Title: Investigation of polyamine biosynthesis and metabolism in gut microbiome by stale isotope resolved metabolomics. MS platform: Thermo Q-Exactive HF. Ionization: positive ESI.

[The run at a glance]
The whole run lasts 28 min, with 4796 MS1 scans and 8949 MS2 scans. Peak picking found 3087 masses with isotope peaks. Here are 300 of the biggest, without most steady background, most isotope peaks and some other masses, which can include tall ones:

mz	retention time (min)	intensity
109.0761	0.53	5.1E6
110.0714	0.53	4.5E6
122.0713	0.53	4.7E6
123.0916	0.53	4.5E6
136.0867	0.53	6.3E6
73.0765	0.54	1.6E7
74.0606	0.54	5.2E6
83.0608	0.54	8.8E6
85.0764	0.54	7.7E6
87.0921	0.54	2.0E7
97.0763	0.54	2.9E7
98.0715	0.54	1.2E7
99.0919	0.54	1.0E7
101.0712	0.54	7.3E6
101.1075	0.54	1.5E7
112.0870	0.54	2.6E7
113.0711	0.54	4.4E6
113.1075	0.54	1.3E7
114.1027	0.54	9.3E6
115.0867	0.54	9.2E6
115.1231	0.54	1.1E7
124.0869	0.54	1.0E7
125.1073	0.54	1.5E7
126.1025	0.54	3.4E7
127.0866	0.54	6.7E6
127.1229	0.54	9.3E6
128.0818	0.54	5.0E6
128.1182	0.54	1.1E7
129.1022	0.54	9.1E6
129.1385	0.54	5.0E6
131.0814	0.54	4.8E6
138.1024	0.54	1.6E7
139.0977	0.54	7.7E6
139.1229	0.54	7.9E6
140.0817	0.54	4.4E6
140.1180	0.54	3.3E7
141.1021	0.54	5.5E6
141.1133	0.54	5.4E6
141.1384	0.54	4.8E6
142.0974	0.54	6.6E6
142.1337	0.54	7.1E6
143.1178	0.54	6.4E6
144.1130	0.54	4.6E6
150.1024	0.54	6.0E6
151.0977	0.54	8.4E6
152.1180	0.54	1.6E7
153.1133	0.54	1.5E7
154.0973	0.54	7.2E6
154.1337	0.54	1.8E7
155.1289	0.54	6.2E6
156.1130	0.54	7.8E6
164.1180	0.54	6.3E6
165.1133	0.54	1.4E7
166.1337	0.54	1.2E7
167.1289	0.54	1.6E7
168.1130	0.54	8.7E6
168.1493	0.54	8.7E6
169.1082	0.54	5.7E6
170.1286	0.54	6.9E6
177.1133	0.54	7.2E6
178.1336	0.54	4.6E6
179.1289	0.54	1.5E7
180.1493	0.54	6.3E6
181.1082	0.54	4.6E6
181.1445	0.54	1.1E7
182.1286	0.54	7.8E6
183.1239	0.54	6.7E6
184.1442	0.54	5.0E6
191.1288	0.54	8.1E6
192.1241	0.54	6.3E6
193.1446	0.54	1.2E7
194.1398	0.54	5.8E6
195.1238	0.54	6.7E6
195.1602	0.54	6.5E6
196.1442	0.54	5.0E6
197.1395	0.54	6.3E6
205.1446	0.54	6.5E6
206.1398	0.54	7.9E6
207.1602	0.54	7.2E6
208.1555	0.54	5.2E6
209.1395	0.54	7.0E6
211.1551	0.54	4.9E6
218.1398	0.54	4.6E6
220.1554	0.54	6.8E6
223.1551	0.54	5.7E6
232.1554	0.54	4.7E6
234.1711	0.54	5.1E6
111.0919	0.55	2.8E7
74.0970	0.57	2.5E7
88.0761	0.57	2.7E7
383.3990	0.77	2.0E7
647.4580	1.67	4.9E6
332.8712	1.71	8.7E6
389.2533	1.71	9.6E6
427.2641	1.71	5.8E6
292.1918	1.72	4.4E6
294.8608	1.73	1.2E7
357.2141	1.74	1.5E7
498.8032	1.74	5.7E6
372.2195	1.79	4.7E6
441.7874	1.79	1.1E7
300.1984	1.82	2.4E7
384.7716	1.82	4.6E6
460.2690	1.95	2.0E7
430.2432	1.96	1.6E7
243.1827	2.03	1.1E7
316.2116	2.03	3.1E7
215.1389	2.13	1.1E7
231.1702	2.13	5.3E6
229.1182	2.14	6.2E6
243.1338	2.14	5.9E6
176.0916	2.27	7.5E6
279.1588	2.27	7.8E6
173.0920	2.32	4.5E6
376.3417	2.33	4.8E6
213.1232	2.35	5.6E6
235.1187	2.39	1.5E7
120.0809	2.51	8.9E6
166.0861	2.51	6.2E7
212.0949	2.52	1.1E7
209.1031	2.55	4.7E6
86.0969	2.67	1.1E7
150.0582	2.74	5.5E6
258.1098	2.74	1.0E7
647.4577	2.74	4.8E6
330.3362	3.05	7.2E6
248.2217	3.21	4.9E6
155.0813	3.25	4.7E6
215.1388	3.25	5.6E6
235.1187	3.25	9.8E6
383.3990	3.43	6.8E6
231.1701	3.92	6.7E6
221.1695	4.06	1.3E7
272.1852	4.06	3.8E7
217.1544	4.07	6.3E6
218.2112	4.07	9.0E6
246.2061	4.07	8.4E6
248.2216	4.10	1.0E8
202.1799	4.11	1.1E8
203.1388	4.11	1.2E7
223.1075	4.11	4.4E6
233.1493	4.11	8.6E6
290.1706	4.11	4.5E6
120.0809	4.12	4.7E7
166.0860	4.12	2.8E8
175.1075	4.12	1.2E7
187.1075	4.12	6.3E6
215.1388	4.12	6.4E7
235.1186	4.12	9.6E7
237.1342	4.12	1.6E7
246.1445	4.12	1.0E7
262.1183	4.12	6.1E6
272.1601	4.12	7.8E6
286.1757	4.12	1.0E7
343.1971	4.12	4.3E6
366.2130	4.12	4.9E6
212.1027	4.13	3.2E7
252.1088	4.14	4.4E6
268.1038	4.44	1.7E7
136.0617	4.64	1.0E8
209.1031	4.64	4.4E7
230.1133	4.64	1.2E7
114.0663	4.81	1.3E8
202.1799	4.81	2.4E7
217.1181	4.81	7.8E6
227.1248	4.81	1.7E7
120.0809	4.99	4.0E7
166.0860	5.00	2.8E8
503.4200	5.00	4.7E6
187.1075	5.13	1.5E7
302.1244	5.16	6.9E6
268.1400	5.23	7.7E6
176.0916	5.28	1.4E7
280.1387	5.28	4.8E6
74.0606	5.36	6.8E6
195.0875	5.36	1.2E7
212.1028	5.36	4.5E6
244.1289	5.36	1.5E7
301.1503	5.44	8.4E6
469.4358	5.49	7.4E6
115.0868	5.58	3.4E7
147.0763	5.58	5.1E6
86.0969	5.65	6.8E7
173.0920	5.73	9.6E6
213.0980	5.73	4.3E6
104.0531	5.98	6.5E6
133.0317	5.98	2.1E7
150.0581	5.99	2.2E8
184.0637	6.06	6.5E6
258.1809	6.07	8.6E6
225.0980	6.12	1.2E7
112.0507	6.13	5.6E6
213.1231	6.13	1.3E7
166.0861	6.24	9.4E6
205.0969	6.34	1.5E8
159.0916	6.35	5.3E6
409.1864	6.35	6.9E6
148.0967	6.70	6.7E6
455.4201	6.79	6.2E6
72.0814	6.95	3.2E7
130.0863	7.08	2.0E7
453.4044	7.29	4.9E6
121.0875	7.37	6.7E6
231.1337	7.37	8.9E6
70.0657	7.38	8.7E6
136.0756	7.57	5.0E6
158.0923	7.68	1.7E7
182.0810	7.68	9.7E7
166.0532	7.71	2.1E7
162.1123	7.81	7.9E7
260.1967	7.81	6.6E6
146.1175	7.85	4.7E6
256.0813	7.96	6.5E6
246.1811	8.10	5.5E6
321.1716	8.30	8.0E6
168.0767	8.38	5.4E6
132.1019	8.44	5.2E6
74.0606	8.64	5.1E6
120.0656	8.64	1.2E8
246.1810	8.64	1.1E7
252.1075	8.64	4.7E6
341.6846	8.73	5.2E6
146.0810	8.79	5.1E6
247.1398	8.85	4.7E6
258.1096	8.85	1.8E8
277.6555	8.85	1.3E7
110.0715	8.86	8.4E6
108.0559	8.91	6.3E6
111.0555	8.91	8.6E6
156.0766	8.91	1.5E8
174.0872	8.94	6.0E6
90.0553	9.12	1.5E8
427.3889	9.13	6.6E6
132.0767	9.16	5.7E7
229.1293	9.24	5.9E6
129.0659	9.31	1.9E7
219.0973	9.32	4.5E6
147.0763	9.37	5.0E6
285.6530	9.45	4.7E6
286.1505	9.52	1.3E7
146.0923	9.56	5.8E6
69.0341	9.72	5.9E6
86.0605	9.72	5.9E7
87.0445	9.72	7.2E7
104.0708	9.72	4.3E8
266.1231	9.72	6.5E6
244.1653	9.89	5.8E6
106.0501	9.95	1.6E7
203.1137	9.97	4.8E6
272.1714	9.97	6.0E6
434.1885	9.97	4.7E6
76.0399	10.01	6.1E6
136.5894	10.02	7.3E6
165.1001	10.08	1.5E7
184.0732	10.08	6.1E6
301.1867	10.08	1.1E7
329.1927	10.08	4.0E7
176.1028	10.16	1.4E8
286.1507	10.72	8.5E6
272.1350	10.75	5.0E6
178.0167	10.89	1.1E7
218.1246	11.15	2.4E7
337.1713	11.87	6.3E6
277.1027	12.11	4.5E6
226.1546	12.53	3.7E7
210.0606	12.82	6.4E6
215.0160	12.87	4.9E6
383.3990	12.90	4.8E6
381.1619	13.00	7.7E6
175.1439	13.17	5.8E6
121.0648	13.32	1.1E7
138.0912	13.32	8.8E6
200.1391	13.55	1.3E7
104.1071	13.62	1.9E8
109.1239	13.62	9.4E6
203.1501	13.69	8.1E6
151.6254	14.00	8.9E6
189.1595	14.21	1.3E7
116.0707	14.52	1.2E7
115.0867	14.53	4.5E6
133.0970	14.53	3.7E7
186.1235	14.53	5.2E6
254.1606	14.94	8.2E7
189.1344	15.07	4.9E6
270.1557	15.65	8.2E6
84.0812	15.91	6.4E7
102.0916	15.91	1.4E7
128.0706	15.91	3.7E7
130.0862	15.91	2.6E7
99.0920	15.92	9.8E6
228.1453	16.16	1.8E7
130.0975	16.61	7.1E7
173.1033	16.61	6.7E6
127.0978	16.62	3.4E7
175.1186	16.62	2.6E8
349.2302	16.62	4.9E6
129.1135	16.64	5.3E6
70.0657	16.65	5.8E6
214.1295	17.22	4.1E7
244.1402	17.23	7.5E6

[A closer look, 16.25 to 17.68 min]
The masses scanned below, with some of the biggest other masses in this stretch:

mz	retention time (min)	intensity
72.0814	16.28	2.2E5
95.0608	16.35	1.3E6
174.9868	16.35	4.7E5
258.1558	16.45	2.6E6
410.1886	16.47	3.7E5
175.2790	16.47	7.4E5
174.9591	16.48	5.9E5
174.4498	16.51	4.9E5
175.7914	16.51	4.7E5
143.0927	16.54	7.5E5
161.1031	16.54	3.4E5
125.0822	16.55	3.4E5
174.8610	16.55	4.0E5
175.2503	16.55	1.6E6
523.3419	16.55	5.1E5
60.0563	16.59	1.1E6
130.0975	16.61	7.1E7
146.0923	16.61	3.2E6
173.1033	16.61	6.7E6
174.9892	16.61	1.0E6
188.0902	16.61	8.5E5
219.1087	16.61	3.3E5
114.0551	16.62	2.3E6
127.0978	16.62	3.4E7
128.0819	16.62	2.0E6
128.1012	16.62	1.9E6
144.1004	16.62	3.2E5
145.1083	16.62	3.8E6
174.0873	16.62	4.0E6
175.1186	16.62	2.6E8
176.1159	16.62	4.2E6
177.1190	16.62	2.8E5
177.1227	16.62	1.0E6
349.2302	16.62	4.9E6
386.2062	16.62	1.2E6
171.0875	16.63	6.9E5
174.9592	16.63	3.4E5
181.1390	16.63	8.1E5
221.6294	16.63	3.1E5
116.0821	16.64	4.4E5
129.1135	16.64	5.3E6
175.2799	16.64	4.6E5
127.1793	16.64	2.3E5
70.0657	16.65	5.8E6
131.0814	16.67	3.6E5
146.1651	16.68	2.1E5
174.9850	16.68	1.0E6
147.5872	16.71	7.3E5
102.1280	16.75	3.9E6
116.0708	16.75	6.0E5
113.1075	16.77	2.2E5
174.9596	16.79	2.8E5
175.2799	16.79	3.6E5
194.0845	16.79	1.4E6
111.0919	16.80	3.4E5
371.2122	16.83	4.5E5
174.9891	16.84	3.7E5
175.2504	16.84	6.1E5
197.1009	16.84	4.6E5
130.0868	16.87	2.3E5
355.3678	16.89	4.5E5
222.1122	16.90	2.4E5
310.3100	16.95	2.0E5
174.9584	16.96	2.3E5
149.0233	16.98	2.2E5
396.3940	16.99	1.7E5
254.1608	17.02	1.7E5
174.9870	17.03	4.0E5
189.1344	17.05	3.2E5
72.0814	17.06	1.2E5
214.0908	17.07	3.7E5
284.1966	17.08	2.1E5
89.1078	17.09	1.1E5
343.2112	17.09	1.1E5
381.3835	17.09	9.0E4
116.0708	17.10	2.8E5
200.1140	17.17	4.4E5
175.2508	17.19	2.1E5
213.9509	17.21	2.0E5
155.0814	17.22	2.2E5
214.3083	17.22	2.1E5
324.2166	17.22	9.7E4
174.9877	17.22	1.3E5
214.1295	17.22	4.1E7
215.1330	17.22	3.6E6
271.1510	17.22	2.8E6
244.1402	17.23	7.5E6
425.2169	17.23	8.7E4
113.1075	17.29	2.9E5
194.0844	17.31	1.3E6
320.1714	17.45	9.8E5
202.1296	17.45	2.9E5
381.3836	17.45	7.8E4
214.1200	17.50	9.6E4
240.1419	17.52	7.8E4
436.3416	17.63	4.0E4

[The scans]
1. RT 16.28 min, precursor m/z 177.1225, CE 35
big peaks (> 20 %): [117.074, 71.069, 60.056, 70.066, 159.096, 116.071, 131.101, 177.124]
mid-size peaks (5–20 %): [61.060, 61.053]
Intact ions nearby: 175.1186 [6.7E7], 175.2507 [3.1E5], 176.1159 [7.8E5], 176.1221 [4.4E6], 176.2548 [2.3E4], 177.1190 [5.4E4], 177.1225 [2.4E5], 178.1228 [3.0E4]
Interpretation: By mass alone: 116.071 C5H10NO2+, 70.066 C4H8N+.

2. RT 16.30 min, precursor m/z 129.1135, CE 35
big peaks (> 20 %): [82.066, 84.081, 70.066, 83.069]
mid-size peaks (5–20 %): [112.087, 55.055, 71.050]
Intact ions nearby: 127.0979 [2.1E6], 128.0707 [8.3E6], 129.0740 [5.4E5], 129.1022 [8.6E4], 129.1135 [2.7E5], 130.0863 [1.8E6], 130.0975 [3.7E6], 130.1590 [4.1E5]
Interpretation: Composition C5H13N4+; not identified further. The spectrum may be mixed.

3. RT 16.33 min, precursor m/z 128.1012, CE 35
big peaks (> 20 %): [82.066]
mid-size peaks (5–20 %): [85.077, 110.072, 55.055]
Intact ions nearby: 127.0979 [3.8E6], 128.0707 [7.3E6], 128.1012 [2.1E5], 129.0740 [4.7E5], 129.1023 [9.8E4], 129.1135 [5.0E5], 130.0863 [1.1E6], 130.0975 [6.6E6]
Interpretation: Composition C5H11N4+; not identified further. The selected precursor is its M+1 isotope peak. The spectrum may be mixed.

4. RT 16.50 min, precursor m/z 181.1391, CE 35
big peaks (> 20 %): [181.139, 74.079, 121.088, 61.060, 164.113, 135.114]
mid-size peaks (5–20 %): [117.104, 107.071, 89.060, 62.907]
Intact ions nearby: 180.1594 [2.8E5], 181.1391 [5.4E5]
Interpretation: Neutral losses: NH3 to 164.113.

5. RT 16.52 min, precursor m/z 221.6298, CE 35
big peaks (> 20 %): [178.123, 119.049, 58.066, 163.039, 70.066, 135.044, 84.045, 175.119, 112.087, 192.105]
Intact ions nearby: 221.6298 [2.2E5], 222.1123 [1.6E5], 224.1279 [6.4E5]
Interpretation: No annotation.

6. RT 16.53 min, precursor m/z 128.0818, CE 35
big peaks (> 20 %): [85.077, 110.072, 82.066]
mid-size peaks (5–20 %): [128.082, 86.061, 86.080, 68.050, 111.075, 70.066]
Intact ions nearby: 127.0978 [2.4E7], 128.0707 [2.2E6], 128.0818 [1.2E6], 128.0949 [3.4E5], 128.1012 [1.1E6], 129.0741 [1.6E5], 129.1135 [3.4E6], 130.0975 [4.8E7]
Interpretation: Likely formula C5H9N3O ([M+H]+, ion C5H10N3O+). (p = 0.75) The spectrum may be mixed.
Possible structures for C5H9N3O [M+H]+ (probability): 2-amino-6-methyl-1,4-dihydropyrimidin-4-ol, CC1=CC(O)N=C(N)N1: 7%; 3,3a,4,5,6,6a-hexahydro-1H-pyrrolo[2,3-d]imidazol-2-one, O=C1NC2CCNC2N1: 3%; something else: 90%
Peak assignments: 68.050: C4H6N+ (loss of CH4N2O); 70.066: C4H8N+ (loss of CH2N2O); 85.077: C4H9N2+ (loss of HNCO); 86.061: C4H8NO+ (loss of CH2N2); 110.072: C5H8N3+ (loss of H2O); 128.082: C5H10N3O+ precursor

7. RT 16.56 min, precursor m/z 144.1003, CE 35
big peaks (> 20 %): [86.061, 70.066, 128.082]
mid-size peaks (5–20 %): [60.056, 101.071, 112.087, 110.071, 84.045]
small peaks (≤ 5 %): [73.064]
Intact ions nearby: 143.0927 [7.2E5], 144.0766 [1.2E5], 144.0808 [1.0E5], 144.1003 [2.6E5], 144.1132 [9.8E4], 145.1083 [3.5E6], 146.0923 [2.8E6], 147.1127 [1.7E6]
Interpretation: By mass alone: 128.082 C5H10N3O+, 112.087 C5H10N3+, 101.071 C4H9N2O+, 86.061 C4H8NO+, 84.045 C4H6NO+, 70.066 C4H8N+. The spectrum may be mixed.

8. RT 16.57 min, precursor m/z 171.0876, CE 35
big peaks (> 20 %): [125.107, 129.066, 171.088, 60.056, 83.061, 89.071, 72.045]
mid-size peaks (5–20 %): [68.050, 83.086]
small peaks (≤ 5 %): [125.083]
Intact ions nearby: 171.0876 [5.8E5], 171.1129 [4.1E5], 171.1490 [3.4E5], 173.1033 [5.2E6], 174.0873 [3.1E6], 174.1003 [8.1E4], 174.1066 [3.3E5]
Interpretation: Ion formula probably C6H11N4O2+. (p = 0.83) The spectrum may be mixed.
Peak assignments: 68.050: C4H6N+; 72.045: C3H6NO+ (loss of C3H5N3O); 83.061: C4H7N2+ (loss of C2H4N2O2); 89.071: C3H9N2O+ (loss of C3H2N2O); 125.083: C5H9N4+ (loss of CH2O2); 129.066: C5H9N2O2+ (loss of CH2N2); 171.088: C6H11N4O2+ precursor

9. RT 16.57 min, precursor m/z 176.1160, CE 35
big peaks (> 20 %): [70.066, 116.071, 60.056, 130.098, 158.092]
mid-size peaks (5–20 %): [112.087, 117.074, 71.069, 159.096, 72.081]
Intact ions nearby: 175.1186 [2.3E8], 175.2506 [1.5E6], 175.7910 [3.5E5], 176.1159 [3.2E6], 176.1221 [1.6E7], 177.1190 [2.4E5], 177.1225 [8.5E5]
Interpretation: By mass alone: 130.098 C5H12N3O+, 116.071 C5H10NO2+, 112.087 C5H10N3+, 72.081 C4H10N+, 70.066 C4H8N+. The spectrum may be mixed.

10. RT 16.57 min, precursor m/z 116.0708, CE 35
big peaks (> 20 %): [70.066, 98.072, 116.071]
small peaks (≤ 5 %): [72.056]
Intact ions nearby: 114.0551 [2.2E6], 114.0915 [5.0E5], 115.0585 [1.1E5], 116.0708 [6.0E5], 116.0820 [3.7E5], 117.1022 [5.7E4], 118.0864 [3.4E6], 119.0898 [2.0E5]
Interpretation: Likely Proline, O=C(O)C1CCCN1 or a close isomer (C5H9NO2, [M+H]+). (p = 0.80).
Possible structures for C5H9NO2 [M+H]+ (probability): Proline, O=C(O)C1CCCN1: 46%; something else: 54%
Peak assignments: 70.066: C4H8N+ (loss of CH2O2); 116.071: C5H10NO2+ precursor

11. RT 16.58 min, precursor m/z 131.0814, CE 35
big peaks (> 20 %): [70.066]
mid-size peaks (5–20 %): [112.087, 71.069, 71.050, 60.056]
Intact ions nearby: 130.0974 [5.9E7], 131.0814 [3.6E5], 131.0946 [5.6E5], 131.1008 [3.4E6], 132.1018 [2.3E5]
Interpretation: Composition C5H11N2O2+; not identified further. (p = 0.94).
Peak assignments: 70.066: C4H8N+ (loss of CH3NO2); 71.050: C4H7O+ (loss of CH4N2O)

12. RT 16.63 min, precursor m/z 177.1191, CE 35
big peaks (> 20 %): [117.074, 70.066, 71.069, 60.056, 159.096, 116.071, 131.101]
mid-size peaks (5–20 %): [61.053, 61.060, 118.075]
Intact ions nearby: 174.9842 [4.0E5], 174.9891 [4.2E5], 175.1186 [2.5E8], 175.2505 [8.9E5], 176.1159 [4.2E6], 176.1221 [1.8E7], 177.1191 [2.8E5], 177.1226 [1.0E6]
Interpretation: By mass alone: 70.066 C4H8N+. The spectrum may be mixed.

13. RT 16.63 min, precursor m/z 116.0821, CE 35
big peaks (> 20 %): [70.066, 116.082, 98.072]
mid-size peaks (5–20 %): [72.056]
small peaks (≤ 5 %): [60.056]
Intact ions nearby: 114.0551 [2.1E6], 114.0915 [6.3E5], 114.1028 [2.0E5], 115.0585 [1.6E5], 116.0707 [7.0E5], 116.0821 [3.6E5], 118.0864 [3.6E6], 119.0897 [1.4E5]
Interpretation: Likely formula C4H9N3O ([M+H]+, ion C4H10N3O+). The spectrum may be mixed.

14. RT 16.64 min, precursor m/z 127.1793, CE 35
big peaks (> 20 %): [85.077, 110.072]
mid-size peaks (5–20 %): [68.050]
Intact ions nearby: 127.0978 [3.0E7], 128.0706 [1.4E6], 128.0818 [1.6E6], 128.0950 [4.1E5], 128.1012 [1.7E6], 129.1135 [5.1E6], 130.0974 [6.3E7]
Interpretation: Not annotated. The spectrum may be mixed.

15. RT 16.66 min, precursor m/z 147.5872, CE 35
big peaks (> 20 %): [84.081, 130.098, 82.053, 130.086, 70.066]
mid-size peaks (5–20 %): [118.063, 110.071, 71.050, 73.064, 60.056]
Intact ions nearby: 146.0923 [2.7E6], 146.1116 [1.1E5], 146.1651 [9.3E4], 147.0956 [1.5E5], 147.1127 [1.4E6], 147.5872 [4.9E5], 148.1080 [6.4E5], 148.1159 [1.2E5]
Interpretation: Unknown. The spectrum may be mixed.

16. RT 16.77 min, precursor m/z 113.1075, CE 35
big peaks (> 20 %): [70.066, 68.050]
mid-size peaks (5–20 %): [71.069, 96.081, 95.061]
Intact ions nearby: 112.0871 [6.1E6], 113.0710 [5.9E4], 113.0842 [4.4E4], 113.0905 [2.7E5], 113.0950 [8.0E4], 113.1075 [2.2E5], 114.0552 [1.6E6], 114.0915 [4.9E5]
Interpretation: Likely formula C6H12N2 ([M+H]+, ion C6H13N2+). (p = 0.93).
Peak assignments: 68.050: C4H6N+ (loss of C2H7N); 70.066: C4H8N+ (loss of C2H5N); 96.081: C6H10N+ (loss of NH3)

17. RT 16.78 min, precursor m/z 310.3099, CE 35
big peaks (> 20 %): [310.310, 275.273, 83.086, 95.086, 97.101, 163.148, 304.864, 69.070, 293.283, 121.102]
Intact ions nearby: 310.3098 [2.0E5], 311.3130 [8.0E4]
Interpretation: Probably FA 20:1 amide, C20H39NO, as [M+H]+. (p = 0.77).
Peak assignments: 69.070: C5H9+; 83.086: C6H11+; 95.086: C7H11+; 97.101: C7H13+; 121.102: C9H13+; 163.148: C12H19+; 275.273: C20H35+ (loss of H2O + NH3); 310.310: C20H40NO+ precursor

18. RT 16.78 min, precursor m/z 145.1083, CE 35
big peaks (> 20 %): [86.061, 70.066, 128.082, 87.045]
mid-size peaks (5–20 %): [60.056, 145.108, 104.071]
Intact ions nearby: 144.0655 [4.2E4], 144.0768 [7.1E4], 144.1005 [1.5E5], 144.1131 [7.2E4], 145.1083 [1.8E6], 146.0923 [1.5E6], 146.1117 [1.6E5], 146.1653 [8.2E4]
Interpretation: This mass peaks at the same time as that of scan 6, and the two masses fit one molecule, C5H9N3O, as [M+H]+ there and [M+NH4]+ here. So this ion is probably C5H13N4O+.
Possible structures for C5H12N4O [M+H]+ (probability): 4-guanidinobutanamide, NC(=O)CCCN=C(N)N: 39%; something else: 61%
Peak assignments: 70.066: C4H8N+ (loss of CH5N3O); 86.061: C4H8NO+ (loss of CH5N3); 128.082: C5H10N3O+ (loss of NH3); 145.108: C5H13N4O+ precursor

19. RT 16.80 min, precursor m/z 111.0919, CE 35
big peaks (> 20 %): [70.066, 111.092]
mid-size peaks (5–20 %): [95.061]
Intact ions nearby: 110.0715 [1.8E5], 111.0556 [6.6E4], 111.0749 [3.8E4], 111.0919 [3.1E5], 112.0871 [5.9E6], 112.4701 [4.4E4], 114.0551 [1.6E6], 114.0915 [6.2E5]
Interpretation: Composition C6H11N2+; not identified further. (p = 0.99).
Peak assignments: 70.066: C4H8N+ (loss of C2H3N); 95.061: C5H7N2+ (loss of CH4); 111.092: C6H11N2+ precursor

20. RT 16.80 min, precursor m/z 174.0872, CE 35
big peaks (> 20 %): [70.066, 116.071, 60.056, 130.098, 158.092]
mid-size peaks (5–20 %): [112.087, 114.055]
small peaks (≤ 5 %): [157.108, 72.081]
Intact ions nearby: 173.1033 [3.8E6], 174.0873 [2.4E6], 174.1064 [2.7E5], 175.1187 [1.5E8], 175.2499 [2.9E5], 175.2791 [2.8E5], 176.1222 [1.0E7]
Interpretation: Ion formula probably C6H12N3O3+. (p = 0.51).
Possible structures for C6H11N3O3 [M+H]+ (probability): 2-oxoarginine, N=C(N)NCCCC(=O)C(=O)O: 30%; something else: 70%
Peak assignments: 70.066: C4H8N+; 72.081: C4H10N+; 112.087: C5H10N3+ (loss of CH2O3); 114.055: C5H8NO2+ (loss of CH4N2O); 116.071: C5H10NO2+ (loss of CH2N2O); 130.098: C5H12N3O+ (loss of CO2)

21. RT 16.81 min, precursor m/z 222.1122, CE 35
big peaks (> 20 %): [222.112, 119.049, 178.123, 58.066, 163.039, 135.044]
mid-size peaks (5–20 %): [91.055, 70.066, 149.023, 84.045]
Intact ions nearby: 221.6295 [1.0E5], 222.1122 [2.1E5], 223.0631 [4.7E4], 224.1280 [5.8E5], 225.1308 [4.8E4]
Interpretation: Composition C12H16NO3+; not identified further. (p = 0.99).
Peak assignments: 58.066: C3H8N+; 70.066: C4H8N+; 84.045: C4H6NO+; 91.055: C7H7+; 119.049: C8H7O+; 135.044: C8H7O2+ (loss of C4H9NO); 149.023: C8H5O3+ (loss of C4H11N); 163.039: C9H7O3+ (loss of C3H9N); 178.123: C11H16NO+ (loss of CO2); 222.112: C12H16NO3+ precursor

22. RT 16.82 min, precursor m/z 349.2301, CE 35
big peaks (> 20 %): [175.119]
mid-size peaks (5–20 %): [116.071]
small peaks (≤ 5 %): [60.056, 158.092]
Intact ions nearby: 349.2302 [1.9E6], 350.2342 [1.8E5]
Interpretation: Composition C12H29N8O4+; not identified further. (p = 0.99). Class: Carboxylic acids and derivatives.
Peak assignments: 116.071: C5H10NO2+; 158.092: C6H12N3O2+; 175.119: C6H15N4O2+

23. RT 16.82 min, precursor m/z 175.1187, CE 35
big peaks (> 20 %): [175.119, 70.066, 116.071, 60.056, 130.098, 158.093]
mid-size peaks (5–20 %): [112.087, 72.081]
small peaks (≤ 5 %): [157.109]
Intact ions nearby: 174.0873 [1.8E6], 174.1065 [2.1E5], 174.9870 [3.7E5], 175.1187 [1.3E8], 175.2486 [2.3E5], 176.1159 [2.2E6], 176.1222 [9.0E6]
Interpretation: [M+H]+, C6H14N4O2, N=C(N)NCCCC(N)C(=O)O, Arginine [level 2].
Peak assignments: 70.066: C4H8N+; 72.081: C4H10N+; 112.087: C5H10N3+ (loss of CH5NO2); 116.071: C5H10NO2+ (piece *CCCC(N)C(=O)O); 130.098: C5H12N3O+ (loss of CH3NO); 157.109: C6H13N4O+ (loss of H2O); 158.093: C6H12N3O2+ (loss of NH3); 175.119: C6H15N4O2+ precursor

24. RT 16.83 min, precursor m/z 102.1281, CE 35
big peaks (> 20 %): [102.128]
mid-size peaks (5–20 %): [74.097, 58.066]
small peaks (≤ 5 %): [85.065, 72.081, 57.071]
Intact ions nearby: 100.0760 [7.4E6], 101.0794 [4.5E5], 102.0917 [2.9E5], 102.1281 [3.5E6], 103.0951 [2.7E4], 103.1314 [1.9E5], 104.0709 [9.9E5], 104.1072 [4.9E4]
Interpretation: Likely formula C6H15N ([M+H]+, ion C6H16N+). (p = 0.91).
Possible structures for C6H15N [M+H]+ (probability): Triethylamine, CCN(CC)CC: 45%; something else: 55%
Peak assignments: 57.071: C4H9+ (loss of C2H7N); 58.066: C3H8N+ (loss of C3H8); 72.081: C4H10N+ (loss of C2H6); 74.097: C4H12N+ (loss of C2H4); 102.128: C6H16N+ precursor

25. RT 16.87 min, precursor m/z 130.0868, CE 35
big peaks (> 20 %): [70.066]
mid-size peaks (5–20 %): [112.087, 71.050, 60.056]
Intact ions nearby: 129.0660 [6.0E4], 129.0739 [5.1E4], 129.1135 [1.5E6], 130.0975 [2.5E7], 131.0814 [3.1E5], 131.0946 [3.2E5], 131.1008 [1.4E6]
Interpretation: Likely formula C6H11NO2 ([M+H]+, ion C6H12NO2+). (p = 0.85) The spectrum may be mixed.
Peak assignments: 70.066: C4H8N+ (loss of C2H4O2); 71.050: C4H7O+ (loss of C2H5NO)

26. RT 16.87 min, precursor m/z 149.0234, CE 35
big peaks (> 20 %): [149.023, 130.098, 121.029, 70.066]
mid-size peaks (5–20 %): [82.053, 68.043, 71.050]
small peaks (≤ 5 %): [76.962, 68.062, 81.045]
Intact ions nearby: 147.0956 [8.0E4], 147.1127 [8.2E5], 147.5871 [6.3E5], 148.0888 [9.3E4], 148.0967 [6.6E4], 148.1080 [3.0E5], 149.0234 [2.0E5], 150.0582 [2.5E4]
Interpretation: Neutral losses: CO to 121.029. By mass alone: 71.050 C4H7O+, 70.066 C4H8N+.

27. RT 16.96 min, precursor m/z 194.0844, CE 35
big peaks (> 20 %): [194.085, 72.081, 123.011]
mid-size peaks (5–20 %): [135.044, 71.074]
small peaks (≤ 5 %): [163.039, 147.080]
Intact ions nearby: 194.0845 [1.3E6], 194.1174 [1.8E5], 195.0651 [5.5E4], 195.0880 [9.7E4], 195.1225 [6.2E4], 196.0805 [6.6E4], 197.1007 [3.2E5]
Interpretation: Tentatively 3-[2-hydroxypropyl(methyl)amino]propane-1-sulfonic acid, CC(O)CN(C)CCCS(=O)(=O)O or a related isomer (C7H17NO4S, [M+H-H2O]+). (p = 0.50).
Possible structures for C7H17NO4S [M+H-H2O]+ (probability): 3-[2-hydroxypropyl(methyl)amino]propane-1-sulfonic acid, CC(O)CN(C)CCCS(=O)(=O)O: 27%; C[N+](C)(CCO)CCCS(=O)(=O)[O-]: 3%; something else: 70%
Peak assignments: 72.081: C4H10N+; 123.011: C3H7O3S+ (loss of C4H9N); 194.085: C7H16NO3S+ precursor

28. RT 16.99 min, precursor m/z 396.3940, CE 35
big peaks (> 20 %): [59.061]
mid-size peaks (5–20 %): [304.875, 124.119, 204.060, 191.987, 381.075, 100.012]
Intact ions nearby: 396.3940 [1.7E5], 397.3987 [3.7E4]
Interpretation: Tentative formulas, best first: C24H50N3O+, score 0.09. By mass alone: 59.061 C2H7N2+.

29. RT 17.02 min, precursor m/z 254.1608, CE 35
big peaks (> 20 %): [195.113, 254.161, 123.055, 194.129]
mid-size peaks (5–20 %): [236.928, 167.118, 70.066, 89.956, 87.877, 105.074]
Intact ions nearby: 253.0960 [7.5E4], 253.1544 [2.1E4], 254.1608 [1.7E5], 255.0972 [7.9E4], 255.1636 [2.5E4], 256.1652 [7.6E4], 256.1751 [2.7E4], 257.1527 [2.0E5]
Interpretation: Tentatively Verpacamide A, NC(N)=NCCCC1NC(=O)C2CCCN2C1=O or a related isomer (C11H19N5O2, [M+H]+). (p = 0.54).
Peak assignments: 70.066: C4H8N+; 123.055: C6H7N2O+; 167.118: C9H15N2O+ (loss of C2H5N3O); 194.129: C10H16N3O+ (loss of CH4N2O); 195.113: C10H15N2O2+ (loss of CH5N3); 254.161: C11H20N5O2+ precursor

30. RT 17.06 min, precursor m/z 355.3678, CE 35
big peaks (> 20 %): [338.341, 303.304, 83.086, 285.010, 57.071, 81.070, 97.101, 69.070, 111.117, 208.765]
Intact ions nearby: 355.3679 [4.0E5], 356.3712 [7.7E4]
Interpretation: Ion formula probably C22H47N2O+. Much of the strong signal is not assigned to this ion.

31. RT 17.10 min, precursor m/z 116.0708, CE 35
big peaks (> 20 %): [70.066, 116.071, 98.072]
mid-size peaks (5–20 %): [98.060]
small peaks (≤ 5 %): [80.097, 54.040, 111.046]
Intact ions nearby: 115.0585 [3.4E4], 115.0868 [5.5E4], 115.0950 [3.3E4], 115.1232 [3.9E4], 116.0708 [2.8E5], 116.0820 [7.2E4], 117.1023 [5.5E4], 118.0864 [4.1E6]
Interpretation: Likely Proline, O=C(O)C1CCCN1 or a close isomer (C5H9NO2, [M+H]+). (p = 0.79).
Possible structures for C5H9NO2 [M+H]+ (probability): Proline, O=C(O)C1CCCN1: 47%; something else: 53%
Peak assignments: 70.066: C4H8N+ (loss of CH2O2); 98.060: C5H8NO+ (loss of H2O); 116.071: C5H10NO2+ precursor

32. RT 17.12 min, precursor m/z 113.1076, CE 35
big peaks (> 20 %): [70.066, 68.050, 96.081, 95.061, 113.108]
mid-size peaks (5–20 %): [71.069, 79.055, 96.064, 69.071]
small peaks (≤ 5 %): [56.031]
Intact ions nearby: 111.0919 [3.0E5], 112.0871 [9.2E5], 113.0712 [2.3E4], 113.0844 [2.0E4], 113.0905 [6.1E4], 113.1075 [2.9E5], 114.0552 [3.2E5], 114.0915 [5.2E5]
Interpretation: Ion formula probably C6H13N2+. (p = 0.72).
Peak assignments: 68.050: C4H6N+ (loss of C2H7N); 69.071: C5H9+ (loss of CH4N2); 70.066: C4H8N+ (loss of C2H5N); 96.081: C6H10N+ (loss of NH3); 113.108: C6H13N2+ precursor

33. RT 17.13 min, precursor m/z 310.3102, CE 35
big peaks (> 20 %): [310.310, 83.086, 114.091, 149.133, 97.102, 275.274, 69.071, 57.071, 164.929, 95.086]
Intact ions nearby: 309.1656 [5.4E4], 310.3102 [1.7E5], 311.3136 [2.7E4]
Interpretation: Composition C20H40NO+; not identified further. (p = 0.98).
Peak assignments: 57.071: C4H9+; 69.071: C5H9+; 83.086: C6H11+; 95.086: C7H11+; 97.102: C7H13+; 114.091: C6H12NO+; 149.133: C11H17+; 275.274: C20H35+ (loss of H2O + NH3); 310.310: C20H40NO+ precursor

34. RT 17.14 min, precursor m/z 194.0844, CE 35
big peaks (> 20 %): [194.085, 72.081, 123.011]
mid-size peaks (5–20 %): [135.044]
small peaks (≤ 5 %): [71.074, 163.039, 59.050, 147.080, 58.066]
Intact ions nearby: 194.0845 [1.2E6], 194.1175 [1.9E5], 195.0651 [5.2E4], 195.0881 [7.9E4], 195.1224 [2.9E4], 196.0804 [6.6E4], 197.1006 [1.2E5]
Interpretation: Ion formula probably C7H16NO3S+. (p = 0.77).
Peak assignments: 58.066: C3H8N+; 59.050: C3H7O+; 72.081: C4H10N+; 123.011: C3H7O3S+ (loss of C4H9N); 194.085: C7H16NO3S+ precursor

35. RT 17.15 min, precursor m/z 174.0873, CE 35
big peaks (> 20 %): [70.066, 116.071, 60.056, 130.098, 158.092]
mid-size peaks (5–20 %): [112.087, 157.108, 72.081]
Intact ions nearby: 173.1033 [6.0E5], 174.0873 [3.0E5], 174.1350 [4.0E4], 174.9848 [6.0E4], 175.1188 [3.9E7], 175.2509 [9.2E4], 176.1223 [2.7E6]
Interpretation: Ion formula probably C6H12N3O3+. (p = 0.51).
Possible structures for C6H11N3O3 [M+H]+ (probability): 2-oxoarginine, N=C(N)NCCCC(=O)C(=O)O: 30%; something else: 70%
Peak assignments: 70.066: C4H8N+; 72.081: C4H10N+; 112.087: C5H10N3+ (loss of CH2O3); 116.071: C5H10NO2+ (loss of CH2N2O); 130.098: C5H12N3O+ (loss of CO2)

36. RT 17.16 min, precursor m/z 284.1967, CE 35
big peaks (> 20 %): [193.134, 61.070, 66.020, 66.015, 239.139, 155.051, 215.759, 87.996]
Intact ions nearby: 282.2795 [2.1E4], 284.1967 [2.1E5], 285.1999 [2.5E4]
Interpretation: Ion formula probably C14H26N3O3+. A better scan would help confirm this. Much of the strong signal is not assigned to this ion.

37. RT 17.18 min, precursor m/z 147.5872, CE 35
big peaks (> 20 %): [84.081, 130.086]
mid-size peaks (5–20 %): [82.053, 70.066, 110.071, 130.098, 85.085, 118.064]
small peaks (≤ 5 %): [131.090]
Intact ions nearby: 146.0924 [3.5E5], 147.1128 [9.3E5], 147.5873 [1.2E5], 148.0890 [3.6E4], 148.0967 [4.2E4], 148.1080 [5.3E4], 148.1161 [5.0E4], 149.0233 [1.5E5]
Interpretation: Unknown. The spectrum may be mixed.

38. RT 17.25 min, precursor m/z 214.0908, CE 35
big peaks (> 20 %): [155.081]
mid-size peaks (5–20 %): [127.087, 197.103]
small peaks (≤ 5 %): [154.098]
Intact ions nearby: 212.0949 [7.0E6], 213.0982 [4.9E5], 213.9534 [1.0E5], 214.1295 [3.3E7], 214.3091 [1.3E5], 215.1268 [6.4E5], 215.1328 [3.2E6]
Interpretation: Ion formula probably C7H18NO4S+. The selected precursor is its M+2 isotope peak. The spectrum may be mixed.

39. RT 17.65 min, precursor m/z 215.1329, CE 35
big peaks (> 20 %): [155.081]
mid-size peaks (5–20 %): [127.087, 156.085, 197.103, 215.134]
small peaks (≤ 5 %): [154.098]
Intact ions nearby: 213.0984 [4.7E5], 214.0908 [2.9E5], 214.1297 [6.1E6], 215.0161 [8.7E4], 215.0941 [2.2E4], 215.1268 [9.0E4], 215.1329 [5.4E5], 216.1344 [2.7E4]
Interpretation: Likely formula C8H15N5O2 ([M+H]+, ion C8H16N5O2+). The selected precursor is its M+1 isotope peak. (p = 0.93)

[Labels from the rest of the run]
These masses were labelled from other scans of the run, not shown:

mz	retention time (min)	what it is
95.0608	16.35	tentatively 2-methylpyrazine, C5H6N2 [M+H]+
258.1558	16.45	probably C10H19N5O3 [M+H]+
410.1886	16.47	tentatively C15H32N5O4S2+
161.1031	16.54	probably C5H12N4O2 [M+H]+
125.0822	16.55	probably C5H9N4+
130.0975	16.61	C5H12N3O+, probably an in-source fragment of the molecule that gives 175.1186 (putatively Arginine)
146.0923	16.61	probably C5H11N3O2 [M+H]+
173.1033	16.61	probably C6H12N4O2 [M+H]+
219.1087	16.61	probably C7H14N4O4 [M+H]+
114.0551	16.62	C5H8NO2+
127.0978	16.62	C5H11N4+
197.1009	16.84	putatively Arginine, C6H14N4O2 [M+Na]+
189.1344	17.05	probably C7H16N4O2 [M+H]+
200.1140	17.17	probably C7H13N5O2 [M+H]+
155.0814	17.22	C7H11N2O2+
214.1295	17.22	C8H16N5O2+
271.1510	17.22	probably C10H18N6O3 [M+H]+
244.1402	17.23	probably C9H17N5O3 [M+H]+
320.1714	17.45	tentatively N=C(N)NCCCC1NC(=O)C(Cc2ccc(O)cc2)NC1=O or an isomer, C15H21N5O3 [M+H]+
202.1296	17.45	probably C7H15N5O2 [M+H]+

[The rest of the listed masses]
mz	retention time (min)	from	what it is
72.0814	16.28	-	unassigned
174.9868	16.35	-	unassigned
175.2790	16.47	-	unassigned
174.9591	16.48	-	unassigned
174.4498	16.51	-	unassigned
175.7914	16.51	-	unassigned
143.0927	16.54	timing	probably [M+H-H2O]+ of the molecule that gives 161.1031 (C5H12N4O2)
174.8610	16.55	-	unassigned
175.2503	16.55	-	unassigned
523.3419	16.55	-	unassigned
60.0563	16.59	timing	probably an in-source fragment of the molecule that gives 175.1186 (putatively Arginine)
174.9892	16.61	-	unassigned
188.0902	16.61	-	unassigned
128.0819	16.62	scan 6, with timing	probably [M+H-NH3]+ of the molecule that gives 145.1083 (C5H12N4O)
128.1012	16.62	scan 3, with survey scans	probably an isotope peak of 127.0978
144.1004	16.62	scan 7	unassigned
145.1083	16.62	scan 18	probably C5H12N4O [M+H]+
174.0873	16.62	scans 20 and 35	tentatively C6H12N3O3+
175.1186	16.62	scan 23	putatively Arginine, C6H14N4O2 [M+H]+
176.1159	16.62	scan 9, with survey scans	probably an isotope peak of 175.1186
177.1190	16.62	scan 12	unassigned
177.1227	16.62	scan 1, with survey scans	probably an isotope peak of 175.1186
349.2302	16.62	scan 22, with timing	probably [2M+H]+ of the molecule that gives 175.1186 (putatively Arginine)
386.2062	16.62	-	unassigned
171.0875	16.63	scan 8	tentatively C6H11N4O2+ (the spectrum may be mixed)
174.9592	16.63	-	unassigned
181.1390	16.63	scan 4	unassigned
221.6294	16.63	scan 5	unassigned
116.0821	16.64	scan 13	probably C4H9N3O [M+H]+ (the spectrum may be mixed)
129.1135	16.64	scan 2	probably C5H13N4+ (the spectrum may be mixed)
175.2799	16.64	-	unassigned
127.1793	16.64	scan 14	unassigned
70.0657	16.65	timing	probably an in-source fragment of the molecule that gives 175.1186 (putatively Arginine)
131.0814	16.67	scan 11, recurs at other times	C5H11N2O2+ (perhaps background, or a peak's tail)
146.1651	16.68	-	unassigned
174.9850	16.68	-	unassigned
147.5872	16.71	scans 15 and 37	unassigned
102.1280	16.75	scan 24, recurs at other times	probably C6H15N [M+H]+ (perhaps background, or a peak's tail)
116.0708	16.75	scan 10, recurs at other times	likely Proline or an isomer, C5H9NO2 [M+H]+ (perhaps background, or a peak's tail)
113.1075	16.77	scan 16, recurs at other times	probably C6H12N2 [M+H]+ (perhaps background, or a peak's tail)
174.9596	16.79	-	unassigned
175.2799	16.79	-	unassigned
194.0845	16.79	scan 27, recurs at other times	tentatively 3-[2-hydroxypropyl(methyl)amino]propane-1-sulfonic acid or an isomer, C7H17NO4S [M+H-H2O]+, usually a lab contaminant (perhaps background, or a peak's tail)
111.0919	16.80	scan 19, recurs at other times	C6H11N2+ (perhaps background, or a peak's tail)
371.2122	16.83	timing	probably [2M+Na]+ of the molecule that gives 197.1009 (putatively Arginine)
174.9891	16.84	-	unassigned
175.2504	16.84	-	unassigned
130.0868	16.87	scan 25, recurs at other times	probably C6H11NO2 [M+H]+ (the spectrum may be mixed) (perhaps background, or a peak's tail)
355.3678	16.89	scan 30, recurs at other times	tentatively C22H47N2O+ (the spectrum may be mixed) (perhaps background, or a peak's tail)
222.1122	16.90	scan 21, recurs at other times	C12H16NO3+ (perhaps background, or a peak's tail)
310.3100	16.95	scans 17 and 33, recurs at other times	likely FA 20:1 amide, C20H39NO [M+H]+ (perhaps background, or a peak's tail)
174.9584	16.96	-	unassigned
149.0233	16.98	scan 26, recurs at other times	unassigned (perhaps background, or a peak's tail)
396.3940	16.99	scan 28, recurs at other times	unassigned (perhaps background, or a peak's tail)
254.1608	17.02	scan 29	tentatively Verpacamide A or an isomer, C11H19N5O2 [M+H]+
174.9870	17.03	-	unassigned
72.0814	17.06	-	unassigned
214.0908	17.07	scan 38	perhaps an isotope peak of C7H18NO4S+
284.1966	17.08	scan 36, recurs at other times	tentatively C14H26N3O3+ (the spectrum may be mixed) (perhaps background, or a peak's tail)
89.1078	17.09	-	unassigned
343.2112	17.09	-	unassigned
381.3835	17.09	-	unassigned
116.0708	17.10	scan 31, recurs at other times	likely Proline or an isomer, C5H9NO2 [M+H]+ (perhaps background, or a peak's tail)
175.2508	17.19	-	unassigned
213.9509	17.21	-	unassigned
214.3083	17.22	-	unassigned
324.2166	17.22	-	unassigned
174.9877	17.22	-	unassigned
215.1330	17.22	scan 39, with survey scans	probably an isotope peak of 214.1295
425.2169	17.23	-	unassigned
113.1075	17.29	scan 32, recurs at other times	tentatively C6H13N2+ (perhaps background, or a peak's tail)
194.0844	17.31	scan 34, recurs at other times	tentatively C7H16NO3S+ (perhaps background, or a peak's tail)
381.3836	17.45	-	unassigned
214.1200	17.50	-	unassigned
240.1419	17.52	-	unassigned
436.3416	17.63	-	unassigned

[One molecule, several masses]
- At 16.54 min, 2 masses probably come from one molecule, C5H12N4O2: 161.1031 [M+H]+ and 143.0927 [M+H-H2O]+.
- At 16.62 min, 5 masses probably come from one molecule, putatively Arginine (C6H14N4O2): 175.1186 [M+H]+, 349.2302 [2M+H]+, 60.0563 fragment, 70.0657 fragment and 130.0975 fragment.
- At 16.62 min, 2 masses probably come from one molecule, C5H12N4O: 145.1083 [M+H]+ and 128.0819 [M+H-NH3]+.
- At 16.84 min, 2 masses probably come from one molecule, putatively Arginine (C6H14N4O2): 197.1009 [M+Na]+ and 371.2122 [2M+Na]+.